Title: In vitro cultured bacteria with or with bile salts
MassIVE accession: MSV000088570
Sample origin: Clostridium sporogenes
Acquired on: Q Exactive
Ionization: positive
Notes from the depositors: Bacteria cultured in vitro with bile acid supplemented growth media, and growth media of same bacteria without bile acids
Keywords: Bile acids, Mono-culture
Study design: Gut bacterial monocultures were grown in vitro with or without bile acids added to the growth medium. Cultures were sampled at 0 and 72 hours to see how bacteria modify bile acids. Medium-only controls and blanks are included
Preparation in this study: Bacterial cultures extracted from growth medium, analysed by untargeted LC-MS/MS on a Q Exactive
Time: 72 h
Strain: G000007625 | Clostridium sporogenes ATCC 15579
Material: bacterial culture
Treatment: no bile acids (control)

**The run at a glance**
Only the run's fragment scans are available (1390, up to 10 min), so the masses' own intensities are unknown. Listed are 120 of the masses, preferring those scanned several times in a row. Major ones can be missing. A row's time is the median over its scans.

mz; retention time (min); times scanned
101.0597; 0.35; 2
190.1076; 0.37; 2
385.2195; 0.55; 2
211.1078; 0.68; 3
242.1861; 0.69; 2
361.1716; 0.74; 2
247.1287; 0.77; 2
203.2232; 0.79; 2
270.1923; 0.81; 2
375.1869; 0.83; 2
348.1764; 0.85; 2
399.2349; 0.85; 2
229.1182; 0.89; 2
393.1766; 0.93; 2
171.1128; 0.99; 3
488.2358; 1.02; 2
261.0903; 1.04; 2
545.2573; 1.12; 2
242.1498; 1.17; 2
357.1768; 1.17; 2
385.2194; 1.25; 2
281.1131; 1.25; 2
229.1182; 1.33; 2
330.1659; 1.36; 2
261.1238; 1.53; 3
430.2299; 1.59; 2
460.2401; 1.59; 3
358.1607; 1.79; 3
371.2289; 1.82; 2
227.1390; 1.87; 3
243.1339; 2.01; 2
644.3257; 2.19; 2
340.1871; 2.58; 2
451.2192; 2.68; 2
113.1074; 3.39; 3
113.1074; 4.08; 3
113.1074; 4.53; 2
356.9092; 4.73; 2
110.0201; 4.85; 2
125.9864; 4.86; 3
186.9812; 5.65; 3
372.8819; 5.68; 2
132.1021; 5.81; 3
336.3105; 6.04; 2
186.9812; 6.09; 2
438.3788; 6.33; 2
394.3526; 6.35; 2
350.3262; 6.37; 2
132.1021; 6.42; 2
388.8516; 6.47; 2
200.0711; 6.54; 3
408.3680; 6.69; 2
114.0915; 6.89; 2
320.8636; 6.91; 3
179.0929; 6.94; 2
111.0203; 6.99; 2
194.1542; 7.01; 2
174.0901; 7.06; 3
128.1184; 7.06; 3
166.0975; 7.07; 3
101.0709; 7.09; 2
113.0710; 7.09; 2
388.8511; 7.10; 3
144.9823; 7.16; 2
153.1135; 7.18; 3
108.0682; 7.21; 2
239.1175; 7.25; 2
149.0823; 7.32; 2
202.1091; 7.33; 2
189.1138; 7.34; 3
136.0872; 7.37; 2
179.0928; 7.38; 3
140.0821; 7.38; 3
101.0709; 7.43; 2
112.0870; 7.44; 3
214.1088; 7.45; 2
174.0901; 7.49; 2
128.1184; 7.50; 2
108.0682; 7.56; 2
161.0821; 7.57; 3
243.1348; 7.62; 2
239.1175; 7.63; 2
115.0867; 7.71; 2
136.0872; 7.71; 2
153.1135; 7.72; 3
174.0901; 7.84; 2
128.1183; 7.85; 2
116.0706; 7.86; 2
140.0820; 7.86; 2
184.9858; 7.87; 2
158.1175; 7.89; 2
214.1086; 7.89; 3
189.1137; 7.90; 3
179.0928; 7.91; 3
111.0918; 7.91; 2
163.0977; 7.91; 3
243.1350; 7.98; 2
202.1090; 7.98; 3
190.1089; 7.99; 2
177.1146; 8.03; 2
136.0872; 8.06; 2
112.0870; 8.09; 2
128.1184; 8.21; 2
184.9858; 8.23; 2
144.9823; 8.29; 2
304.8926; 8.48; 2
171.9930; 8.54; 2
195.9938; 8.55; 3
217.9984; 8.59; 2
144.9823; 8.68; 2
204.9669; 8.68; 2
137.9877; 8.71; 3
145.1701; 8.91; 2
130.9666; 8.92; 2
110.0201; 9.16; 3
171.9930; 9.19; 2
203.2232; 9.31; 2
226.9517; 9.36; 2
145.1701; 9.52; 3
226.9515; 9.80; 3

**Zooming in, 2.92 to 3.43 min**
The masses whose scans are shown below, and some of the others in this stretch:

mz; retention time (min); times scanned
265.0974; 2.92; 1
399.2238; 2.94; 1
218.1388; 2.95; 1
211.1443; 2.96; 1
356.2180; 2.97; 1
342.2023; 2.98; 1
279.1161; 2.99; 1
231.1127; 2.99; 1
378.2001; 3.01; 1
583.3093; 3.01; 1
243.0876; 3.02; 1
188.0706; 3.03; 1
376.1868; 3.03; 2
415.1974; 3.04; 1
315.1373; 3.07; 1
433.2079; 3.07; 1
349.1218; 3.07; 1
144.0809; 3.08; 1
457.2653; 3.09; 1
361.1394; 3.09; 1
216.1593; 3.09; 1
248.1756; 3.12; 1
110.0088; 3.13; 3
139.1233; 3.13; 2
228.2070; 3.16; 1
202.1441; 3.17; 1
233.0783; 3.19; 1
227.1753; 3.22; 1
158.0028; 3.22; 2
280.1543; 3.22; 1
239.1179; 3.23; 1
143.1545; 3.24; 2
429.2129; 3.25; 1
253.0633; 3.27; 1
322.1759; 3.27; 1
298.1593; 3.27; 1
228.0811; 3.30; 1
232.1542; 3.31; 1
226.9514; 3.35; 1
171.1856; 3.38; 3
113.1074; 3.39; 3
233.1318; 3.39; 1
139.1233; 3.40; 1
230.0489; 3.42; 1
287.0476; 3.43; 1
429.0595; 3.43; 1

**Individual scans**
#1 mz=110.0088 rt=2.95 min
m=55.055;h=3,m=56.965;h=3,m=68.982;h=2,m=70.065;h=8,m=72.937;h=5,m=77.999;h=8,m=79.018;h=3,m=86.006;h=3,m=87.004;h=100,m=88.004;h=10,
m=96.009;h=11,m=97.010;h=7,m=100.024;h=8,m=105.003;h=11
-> Likely magnesium adduct ion: MgC3H4NO2+. Estimated probability 0.94.

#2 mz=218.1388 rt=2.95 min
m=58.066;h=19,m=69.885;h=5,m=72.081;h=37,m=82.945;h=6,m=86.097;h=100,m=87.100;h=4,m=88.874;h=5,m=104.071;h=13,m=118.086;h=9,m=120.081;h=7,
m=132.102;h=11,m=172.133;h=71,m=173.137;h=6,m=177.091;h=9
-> The ion is C10H20NO4+. Estimated probability 1.00. Class: Carboxylic acids and derivatives.
Peak formulas, by exact mass: m/z 172.133 C9H18NO2+ loss of CH2O2 | m/z 132.102 C6H14NO2+ loss of C4H6O2 | m/z 120.081 C8H10N+ | m/z 118.086 C5H12NO2+ | m/z 104.071 C4H10NO2+ | m/z 86.097 C5H12N+ | m/z 72.081 C4H10N+ | m/z 58.066 C3H8N+

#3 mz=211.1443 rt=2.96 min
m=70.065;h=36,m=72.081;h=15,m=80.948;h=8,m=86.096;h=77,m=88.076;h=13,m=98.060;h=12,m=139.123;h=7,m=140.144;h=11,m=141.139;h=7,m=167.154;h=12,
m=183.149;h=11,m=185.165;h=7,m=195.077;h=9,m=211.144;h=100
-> The ion is C11H19N2O2+. Estimated probability 1.00. Class: Carboxylic acids and derivatives.
Peak formulas, by exact mass: m/z 211.144 precursor | m/z 183.149 C10H19N2O+ loss of CO | m/z 167.154 C10H19N2+ loss of CO2 | m/z 141.139 C8H17N2+ loss of C3H2O2 | m/z 140.144 C9H18N+ loss of C2HNO2 | m/z 139.123 C8H15N2+ loss of C3H4O2 | m/z 98.060 C5H8NO+ | m/z 88.076 C4H10NO+ | m/z 86.096 C5H12N+ | m/z 72.081 C4H10N+ | m/z 70.065 C4H8N+

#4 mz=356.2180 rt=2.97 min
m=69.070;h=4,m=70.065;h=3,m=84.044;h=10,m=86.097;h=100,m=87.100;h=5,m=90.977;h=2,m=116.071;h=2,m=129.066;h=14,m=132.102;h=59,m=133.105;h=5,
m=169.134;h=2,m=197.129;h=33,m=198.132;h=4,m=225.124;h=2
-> The ion is C17H30N3O5+. Estimated probability 1.00.
Peak formulas, by exact mass: m/z 197.129 C10H17N2O2+ | m/z 132.102 C6H14NO2+ | m/z 129.066 C5H9N2O2+ | m/z 86.097 C5H12N+ | m/z 84.044 C4H6NO+ | m/z 69.070 C5H9+

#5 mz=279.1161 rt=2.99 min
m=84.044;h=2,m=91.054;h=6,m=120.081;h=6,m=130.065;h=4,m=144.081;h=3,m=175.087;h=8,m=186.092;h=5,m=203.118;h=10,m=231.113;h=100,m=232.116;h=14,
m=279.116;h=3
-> C14H19N2O2S+; most likely C14H18N2O2S as [M+H]+. No structure assigned. Estimated probability 0.99. Class: Carboxylic acids and derivatives.
Chance of each structure for C14H18N2O2S [M+H]+: 3-benzyl-6-(2-methylsulfanylethyl)piperazine-2,5-dione, CSCCC1NC(=O)C(Cc2ccccc2)NC1=O (in silico) 0.21 | none of these 0.79
Peak formulas, by exact mass: m/z 279.116 precursor | m/z 231.113 C13H15N2O2+ loss of CH4S | m/z 203.118 C12H15N2O+ loss of C2H4OS | m/z 186.092 C12H12NO+ loss of C2H7NOS | m/z 175.087 C10H11N2O+ | m/z 130.065 C9H8N+ | m/z 120.081 C8H10N+ | m/z 91.054 C7H7+

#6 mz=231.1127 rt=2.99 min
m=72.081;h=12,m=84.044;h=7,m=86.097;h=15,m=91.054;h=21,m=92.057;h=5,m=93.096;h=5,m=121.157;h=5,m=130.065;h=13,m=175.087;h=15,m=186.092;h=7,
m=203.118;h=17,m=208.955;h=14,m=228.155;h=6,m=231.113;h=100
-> The ion is C13H15N2O2+. Estimated probability 0.99. Class: Carboxylic acids and derivatives.
Chance of each structure: O=C1NC2CCC(=O)N2C1Cc1ccccc1 as [M+H]+ 0.06 | 3-benzyl-6-(2-hydroxyethyl)piperazine-2,5-dione, O=C1NC(Cc2ccccc2)C(=O)NC1CCO as [M+H-H2O]+ 0.04 | none of these 0.90
Peak formulas, by exact mass: m/z 231.113 precursor | m/z 203.118 C12H15N2O+ loss of CO | m/z 186.092 C12H12NO+ loss of CH3NO | m/z 175.087 C10H11N2O+ loss of C3H4O | m/z 130.065 C9H8N+ | m/z 91.054 C7H7+ | m/z 84.044 C4H6NO+ | m/z 72.081 C4H10N+

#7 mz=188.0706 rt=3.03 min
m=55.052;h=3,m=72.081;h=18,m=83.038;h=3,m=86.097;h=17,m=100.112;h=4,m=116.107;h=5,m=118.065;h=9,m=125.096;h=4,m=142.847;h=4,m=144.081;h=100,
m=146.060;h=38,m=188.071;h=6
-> The ion is C11H10NO2+. May be an in-source fragment. Estimated probability 1.00.
Peak formulas, by exact mass: m/z 188.071 precursor | m/z 146.060 C9H8NO+ loss of C2H2O | m/z 144.081 C10H10N+ loss of CO2 | m/z 118.065 C8H8N+ loss of C3H2O2

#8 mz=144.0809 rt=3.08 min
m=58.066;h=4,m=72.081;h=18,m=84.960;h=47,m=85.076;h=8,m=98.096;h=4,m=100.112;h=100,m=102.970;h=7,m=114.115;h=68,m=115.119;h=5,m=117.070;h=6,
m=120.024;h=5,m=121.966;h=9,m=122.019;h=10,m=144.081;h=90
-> The ion is C10H10N+. May be an in-source fragment. Much of the strong signal is not assigned to this ion.

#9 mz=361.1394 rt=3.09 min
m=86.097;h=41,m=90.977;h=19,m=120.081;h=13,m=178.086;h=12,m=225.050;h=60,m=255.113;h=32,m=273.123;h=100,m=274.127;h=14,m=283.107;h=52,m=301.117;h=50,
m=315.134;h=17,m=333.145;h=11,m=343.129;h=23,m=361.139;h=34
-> C18H21N2O6+; most likely C18H20N2O6 as [M+H]+. No structure assigned. Estimated probability 0.89.
Chance of each structure for C18H20N2O6 [M+H]+: CC1=C(CCC(=O)O)C(=Cc2[nH]c(C=O)c(C)c2CCC(=O)O)NC1=O (in silico) 0.09 | Cc1c(-c2[nH]c(C=O)c(CCC(=O)O)c2C)[nH]c(C=O)c1CCC(=O)O (in silico) 0.03 | Cc1c(C=O)[nH]c(-c2[nH]c(C=O)c(C)c2CCC(=O)O)c1CCC(=O)O (in silico) 0.03 | none of these 0.85
Peak formulas, by exact mass: m/z 361.139 precursor | m/z 343.129 C18H19N2O5+ loss of H2O | m/z 333.145 C17H21N2O5+ loss of CO | m/z 315.134 C17H19N2O4+ loss of CH2O2 | m/z 301.117 C16H17N2O4+ loss of C2H4O2 | m/z 283.107 C16H15N2O3+ loss of C2H6O3 | m/z 273.123 C15H17N2O3+ loss of C3H4O3 | m/z 255.113 C15H15N2O2+ | m/z 225.050 C9H9N2O5+ | m/z 178.086 C10H12NO2+ | m/z 120.081 C8H10N+ | m/z 86.097 C5H12N+

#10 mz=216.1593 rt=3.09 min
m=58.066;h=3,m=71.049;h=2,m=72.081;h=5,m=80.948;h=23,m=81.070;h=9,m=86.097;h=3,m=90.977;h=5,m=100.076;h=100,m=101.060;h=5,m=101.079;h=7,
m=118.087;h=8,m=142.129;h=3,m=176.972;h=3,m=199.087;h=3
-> [M+H]+ of C11H21NO3; a weak lead is Val-C6:0, CCCCCC(=O)NC(C(=O)O)C(C)C or something close to it. Estimated probability 0.58.
Peak formulas, by exact mass: m/z 118.087 C5H12NO2+ loss of C6H10O | m/z 101.060 C5H9O2+ | m/z 100.076 C5H10NO+ | m/z 81.070 C6H9+ | m/z 72.081 C4H10N+

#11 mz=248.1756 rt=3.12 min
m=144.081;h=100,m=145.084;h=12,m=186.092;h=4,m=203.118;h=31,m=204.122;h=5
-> [M+NH4]+ of C14H18N2O; a weak lead is tryptamine-C4:0, CCCC(=O)NCCc1c[nH]c2ccccc12 or something close to it. Estimated probability 0.66. Class: Indoles and derivatives.
Chance of each structure for C14H18N2O [M+NH4]+: tryptamine-C4:0, CCCC(=O)NCCc1c[nH]c2ccccc12 0.19 | none of these 0.81
Peak formulas, by exact mass: m/z 203.118 C12H15N2O+ loss of C2H7N | m/z 144.081 C10H10N+

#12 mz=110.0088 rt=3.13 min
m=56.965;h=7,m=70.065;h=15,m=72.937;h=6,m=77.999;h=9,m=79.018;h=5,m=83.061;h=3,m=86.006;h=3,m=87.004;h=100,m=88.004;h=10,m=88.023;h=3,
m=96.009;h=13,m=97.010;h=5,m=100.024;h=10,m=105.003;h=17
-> Likely magnesium adduct ion: MgC3H4NO2+. Estimated probability 0.94.

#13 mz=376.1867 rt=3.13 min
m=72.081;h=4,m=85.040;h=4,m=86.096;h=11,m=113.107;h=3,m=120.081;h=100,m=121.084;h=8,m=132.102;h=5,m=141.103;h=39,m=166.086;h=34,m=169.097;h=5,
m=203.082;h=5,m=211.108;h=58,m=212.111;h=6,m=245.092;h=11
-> C19H26N3O5+; most likely C19H25N3O5 as [M+H]+. No structure assigned. Estimated probability 0.96. Class: Carboxylic acids and derivatives.
Chance of each structure for C19H25N3O5 [M+H]+: CC(C)CC1NC(=O)C(CC(=O)NC(Cc2ccccc2)C(=O)O)NC1=O (in silico) 0.22 | none of these 0.78
Peak formulas, by exact mass: m/z 245.092 C13H13N2O3+ | m/z 211.108 C10H15N2O3+ | m/z 203.082 C11H11N2O2+ | m/z 169.097 C8H13N2O2+ | m/z 166.086 C9H12NO2+ | m/z 141.103 C7H13N2O+ | m/z 132.102 C6H14NO2+ | m/z 120.081 C8H10N+ | m/z 86.096 C5H12N+ | m/z 85.040 C3H5N2O+ | m/z 72.081 C4H10N+

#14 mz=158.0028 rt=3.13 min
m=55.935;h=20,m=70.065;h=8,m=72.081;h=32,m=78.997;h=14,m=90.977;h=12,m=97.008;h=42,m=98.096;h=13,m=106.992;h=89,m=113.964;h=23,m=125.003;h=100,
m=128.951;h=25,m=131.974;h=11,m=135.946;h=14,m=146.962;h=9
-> No annotation.

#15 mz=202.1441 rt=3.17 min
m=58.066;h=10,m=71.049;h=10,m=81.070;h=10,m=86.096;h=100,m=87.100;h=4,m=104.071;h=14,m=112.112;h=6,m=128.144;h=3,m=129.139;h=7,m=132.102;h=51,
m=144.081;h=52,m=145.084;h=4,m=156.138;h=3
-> C10H20NO3+; most likely C10H19NO3 as [M+H]+. No structure assigned. Estimated probability 0.94. Class: Carboxylic acids and derivatives.
Peak formulas, by exact mass: m/z 132.102 C6H14NO2+ loss of C4H6O | m/z 112.112 C7H14N+ loss of C3H6O3 | m/z 104.071 C4H10NO2+ loss of C6H10O | m/z 86.096 C5H12N+ | m/z 81.070 C6H9+ | m/z 71.049 C4H7O+ | m/z 58.066 C3H8N+

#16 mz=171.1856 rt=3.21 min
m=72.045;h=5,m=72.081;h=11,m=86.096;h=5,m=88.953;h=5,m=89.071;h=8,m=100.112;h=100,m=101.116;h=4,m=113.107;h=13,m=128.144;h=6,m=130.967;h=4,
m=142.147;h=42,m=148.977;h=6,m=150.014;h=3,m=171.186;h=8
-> C10H23N2+; most likely C10H22N2 as [M+H]+. No structure assigned. Estimated probability 0.89.
Chance of each structure for C10H22N2 [M+H]+: N,N,N',N'-tetraethylethene-1,2-diamine, CCN(C=CN(CC)CC)CC 0.17 | none of these 0.83
Peak formulas, by exact mass: m/z 171.186 precursor | m/z 128.144 C8H18N+ loss of C2H5N | m/z 113.107 C6H13N2+ loss of C4H10 | m/z 100.112 C6H14N+ loss of C4H9N | m/z 86.096 C5H12N+ loss of C5H11N | m/z 72.081 C4H10N+ loss of C6H13N

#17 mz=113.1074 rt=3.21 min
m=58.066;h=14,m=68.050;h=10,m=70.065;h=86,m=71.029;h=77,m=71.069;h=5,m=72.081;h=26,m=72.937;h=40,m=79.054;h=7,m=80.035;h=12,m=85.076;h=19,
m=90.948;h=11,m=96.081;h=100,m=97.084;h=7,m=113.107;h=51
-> C6H13N2+; most likely C6H12N2 as [M+H]+. No structure assigned. Estimated probability 0.90.
Peak formulas, by exact mass: m/z 113.107 precursor | m/z 96.081 C6H10N+ loss of NH3 | m/z 85.076 C4H9N2+ loss of C2H4 | m/z 72.081 C4H10N+ loss of C2H3N | m/z 70.065 C4H8N+ loss of C2H5N | m/z 68.050 C4H6N+ loss of C2H7N | m/z 58.066 C3H8N+ loss of C3H5N

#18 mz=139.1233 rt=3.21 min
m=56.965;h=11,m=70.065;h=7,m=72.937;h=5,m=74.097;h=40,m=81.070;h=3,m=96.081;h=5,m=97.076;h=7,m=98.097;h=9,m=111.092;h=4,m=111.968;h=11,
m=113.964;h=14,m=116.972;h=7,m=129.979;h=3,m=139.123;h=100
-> Best ion formula, uncertain: C8H15N2+. A better scan would help confirm this. Estimated probability 0.72.
Peak formulas, by exact mass: m/z 139.123 precursor | m/z 111.092 C6H11N2+ loss of C2H4 | m/z 98.097 C6H12N+ loss of C2H3N | m/z 97.076 C5H9N2+ loss of C3H6 | m/z 96.081 C6H10N+ loss of C2H5N | m/z 81.070 C6H9+ loss of C2H6N2 | m/z 74.097 C4H12N+ loss of C4H3N | m/z 70.065 C4H8N+ loss of C4H7N

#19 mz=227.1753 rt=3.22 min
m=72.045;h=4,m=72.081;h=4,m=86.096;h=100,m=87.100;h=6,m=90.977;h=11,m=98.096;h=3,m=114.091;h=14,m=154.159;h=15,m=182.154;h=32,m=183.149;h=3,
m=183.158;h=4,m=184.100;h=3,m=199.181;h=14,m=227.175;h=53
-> The ion is C12H23N2O2+. Estimated probability 1.00. Class: Carboxylic acids and derivatives.
Peak formulas, by exact mass: m/z 227.175 precursor | m/z 199.181 C11H23N2O+ loss of CO | m/z 182.154 C11H20NO+ loss of CH3NO | m/z 154.159 C10H20N+ loss of C2H3NO2 | m/z 114.091 C6H12NO+ | m/z 86.096 C5H12N+ | m/z 72.081 C4H10N+

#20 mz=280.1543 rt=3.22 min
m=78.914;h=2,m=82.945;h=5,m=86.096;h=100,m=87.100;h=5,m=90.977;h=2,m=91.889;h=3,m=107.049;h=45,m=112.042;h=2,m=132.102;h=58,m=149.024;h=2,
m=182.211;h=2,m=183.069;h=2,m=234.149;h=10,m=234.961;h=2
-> The ion is C15H22NO4+. Estimated probability 1.00. Class: Carboxylic acids and derivatives.
Peak formulas, by exact mass: m/z 234.149 C14H20NO2+ loss of CH2O2 | m/z 132.102 C6H14NO2+ | m/z 107.049 C7H7O+ | m/z 86.096 C5H12N+

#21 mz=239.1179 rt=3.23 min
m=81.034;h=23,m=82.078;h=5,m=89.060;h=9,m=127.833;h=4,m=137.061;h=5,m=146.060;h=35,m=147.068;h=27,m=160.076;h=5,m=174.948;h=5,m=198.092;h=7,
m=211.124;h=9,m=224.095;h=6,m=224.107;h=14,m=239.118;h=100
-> The ion is C15H15N2O+. Estimated probability 0.96.
Chance of each structure: 3-[2-(furan-2-ylmethylamino)ethyl]-1H-indol-5-ol, Oc1ccc2[nH]cc(CCNCc3ccco3)c2c1 as [M+H-H2O]+ 0.26 | 2-anilino-2-(4-methoxyphenyl)acetonitrile, COc1ccc(C(C#N)Nc2ccccc2)cc1 as [M+H]+ 0.08 | none of these 0.66
Peak formulas, by exact mass: m/z 239.118 precursor | m/z 224.095 C14H12N2O+• | m/z 211.124 C14H15N2+ loss of CO | m/z 198.092 C13H12NO+ loss of C2H3N | m/z 160.076 C10H10NO+ loss of C5H5N | m/z 147.068 C9H9NO+• | m/z 146.060 C9H8NO+ loss of C6H7N | m/z 81.034 C5H5O+

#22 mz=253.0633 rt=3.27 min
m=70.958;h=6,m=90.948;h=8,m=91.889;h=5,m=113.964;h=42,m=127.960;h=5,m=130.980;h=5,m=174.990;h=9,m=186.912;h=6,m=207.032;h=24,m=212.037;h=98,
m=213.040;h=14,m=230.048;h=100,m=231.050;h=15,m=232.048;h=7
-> Likely iron adduct ion: FeC10H17N2O2+. Estimated probability 0.66.

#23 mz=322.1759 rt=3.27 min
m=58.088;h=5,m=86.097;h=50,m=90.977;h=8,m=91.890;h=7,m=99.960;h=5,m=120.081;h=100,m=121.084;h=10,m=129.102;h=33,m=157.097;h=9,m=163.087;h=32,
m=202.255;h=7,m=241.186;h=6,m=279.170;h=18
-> C16H24N3O4+; most likely C16H23N3O4 as [M+H]+. No structure assigned. Estimated probability 0.99. Class: Carboxylic acids and derivatives.
Chance of each structure for C16H23N3O4 [M+H]+: CC(C)CC(NC(N)=O)C(=O)NC(Cc1ccccc1)C(=O)O (in silico) 0.07 | CCC(C)C(NC(N)=O)C(=O)NC(Cc1ccccc1)C(=O)O (in silico) 0.04 | none of these 0.89
Peak formulas, by exact mass: m/z 279.170 C15H23N2O3+ loss of HNCO | m/z 163.087 C9H11N2O+ | m/z 157.097 C7H13N2O2+ | m/z 129.102 C6H13N2O+ | m/z 120.081 C8H10N+ | m/z 86.097 C5H12N+

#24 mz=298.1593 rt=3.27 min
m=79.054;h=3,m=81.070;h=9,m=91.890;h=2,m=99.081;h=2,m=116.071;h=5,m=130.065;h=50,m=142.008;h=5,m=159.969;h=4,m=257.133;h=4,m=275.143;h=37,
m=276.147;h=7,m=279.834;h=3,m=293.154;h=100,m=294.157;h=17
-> Low-mass fragments fit 116.071 C5H10NO2+, 81.070 C6H9+.

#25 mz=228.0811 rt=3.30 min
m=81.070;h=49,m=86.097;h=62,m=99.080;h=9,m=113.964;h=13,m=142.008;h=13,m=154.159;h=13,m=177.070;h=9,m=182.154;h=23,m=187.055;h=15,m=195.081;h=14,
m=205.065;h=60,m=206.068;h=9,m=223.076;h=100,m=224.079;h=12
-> Low-mass fragments fit 99.080 C6H11O+, 86.097 C5H12N+, 81.070 C6H9+. Often a marker: 86.097 (leucine or isoleucine immonium); isomers are possible.

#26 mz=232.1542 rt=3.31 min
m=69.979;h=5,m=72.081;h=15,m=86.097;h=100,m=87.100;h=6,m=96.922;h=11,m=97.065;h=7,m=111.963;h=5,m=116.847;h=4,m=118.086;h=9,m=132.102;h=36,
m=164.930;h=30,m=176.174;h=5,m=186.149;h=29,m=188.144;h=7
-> The ion is C11H22NO4+. Estimated probability 1.00. Class: Carboxylic acids and derivatives.
Peak formulas, by exact mass: m/z 186.149 C10H20NO2+ loss of CH2O2 | m/z 132.102 C6H14NO2+ | m/z 118.086 C5H12NO2+ | m/z 97.065 C6H9O+ | m/z 86.097 C5H12N+ | m/z 72.081 C4H10N+

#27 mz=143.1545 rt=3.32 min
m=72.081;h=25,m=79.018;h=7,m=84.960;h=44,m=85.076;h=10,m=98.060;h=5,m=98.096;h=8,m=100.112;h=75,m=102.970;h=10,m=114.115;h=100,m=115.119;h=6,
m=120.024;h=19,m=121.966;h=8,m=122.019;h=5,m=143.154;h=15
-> C8H19N2+; most likely C8H18N2 as [M+H]+. No structure assigned. Estimated probability 0.74.
Peak formulas, by exact mass: m/z 143.154 precursor | m/z 100.112 C6H14N+ loss of C2H5N | m/z 98.096 C6H12N+ loss of C2H7N | m/z 85.076 C4H9N2+ loss of C4H10 | m/z 72.081 C4H10N+ loss of C4H9N

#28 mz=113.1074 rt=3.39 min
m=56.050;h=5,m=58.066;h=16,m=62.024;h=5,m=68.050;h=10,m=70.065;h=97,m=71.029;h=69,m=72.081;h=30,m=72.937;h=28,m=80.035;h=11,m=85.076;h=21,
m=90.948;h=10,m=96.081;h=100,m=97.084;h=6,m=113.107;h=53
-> C6H13N2+; most likely C6H12N2 as [M+H]+. No structure assigned. Estimated probability 0.90.
Peak formulas, by exact mass: m/z 113.107 precursor | m/z 96.081 C6H10N+ loss of NH3 | m/z 85.076 C4H9N2+ loss of C2H4 | m/z 72.081 C4H10N+ loss of C2H3N | m/z 70.065 C4H8N+ loss of C2H5N | m/z 68.050 C4H6N+ loss of C2H7N | m/z 58.066 C3H8N+ loss of C3H5N | m/z 56.050 C3H6N+ loss of C3H7N

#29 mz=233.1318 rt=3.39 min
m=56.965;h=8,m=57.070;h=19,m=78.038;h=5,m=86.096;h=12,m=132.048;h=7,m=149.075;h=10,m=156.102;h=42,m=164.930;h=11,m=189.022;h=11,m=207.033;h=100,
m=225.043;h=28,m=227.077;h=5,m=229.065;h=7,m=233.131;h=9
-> The ion is C10H21N2O2S+. A better scan would help confirm this. Much of the strong signal is not assigned to this ion.

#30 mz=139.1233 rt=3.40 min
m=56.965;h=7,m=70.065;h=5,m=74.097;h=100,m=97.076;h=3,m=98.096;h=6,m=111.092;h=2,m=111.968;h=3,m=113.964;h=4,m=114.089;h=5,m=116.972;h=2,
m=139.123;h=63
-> Best ion formula, uncertain: C8H15N2+. Estimated probability 0.74.
Peak formulas, by exact mass: m/z 139.123 precursor | m/z 98.096 C6H12N+ loss of C2H3N | m/z 74.097 C4H12N+ loss of C4H3N | m/z 70.065 C4H8N+ loss of C4H7N

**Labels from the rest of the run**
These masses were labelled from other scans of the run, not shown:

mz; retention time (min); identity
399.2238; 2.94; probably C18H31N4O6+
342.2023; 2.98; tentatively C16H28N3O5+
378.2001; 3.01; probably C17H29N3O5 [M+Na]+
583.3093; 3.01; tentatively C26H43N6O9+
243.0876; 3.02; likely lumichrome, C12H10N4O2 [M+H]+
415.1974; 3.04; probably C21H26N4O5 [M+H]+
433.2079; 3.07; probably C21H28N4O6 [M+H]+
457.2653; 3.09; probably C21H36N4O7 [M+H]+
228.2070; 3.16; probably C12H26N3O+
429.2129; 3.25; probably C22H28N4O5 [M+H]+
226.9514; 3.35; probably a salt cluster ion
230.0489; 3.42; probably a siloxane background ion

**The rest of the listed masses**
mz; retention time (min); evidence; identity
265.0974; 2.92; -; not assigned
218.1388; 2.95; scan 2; C10H20NO4+
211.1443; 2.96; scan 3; C11H19N2O2+
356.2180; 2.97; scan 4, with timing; probably [M+H]+ of the molecule that gives 378.2001 (C17H29N3O5)
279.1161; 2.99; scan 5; probably C14H18N2O2S [M+H]+
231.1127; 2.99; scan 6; C13H15N2O2+
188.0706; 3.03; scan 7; C11H10NO2+
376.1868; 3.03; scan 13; probably C19H25N3O5 [M+H]+
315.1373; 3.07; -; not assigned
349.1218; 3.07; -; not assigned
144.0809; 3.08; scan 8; probably C10H10N+ (the spectrum may be mixed)
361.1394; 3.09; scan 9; probably C18H20N2O6 [M+H]+
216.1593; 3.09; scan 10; tentatively Val-C6:0 or an isomer, C11H21NO3 [M+H]+
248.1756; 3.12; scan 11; tentatively tryptamine-C4:0 or an isomer, C14H18N2O [M+NH4]+
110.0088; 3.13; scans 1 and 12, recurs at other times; probably a magnesium adduct ion (perhaps background, or a peak's tail)
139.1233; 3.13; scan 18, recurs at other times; tentatively C8H15N2+ (perhaps background, or a peak's tail)
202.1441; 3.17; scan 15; probably C10H19NO3 [M+H]+
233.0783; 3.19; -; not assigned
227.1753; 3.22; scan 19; C12H23N2O2+
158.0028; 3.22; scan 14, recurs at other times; not assigned (perhaps background, or a peak's tail)
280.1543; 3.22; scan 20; C15H22NO4+
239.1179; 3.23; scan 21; C15H15N2O+
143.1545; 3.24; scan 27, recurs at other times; probably C8H18N2 [M+H]+ (perhaps background, or a peak's tail)
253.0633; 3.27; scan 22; probably an iron adduct ion
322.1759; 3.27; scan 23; probably C16H23N3O4 [M+H]+
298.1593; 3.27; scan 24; not assigned
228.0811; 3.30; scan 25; not assigned
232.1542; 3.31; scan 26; C11H22NO4+
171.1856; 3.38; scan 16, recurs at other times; probably C10H22N2 [M+H]+ (perhaps background, or a peak's tail)
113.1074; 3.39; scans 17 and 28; probably C6H12N2 [M+H]+
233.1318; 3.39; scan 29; probably C10H21N2O2S+ (the spectrum may be mixed)
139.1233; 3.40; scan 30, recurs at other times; tentatively C8H15N2+ (perhaps background, or a peak's tail)
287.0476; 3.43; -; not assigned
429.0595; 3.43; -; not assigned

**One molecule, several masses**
- At 3.01 min, 2 masses probably come from one molecule, C17H29N3O5: 378.2001 [M+Na]+ and 356.2180 [M+H]+.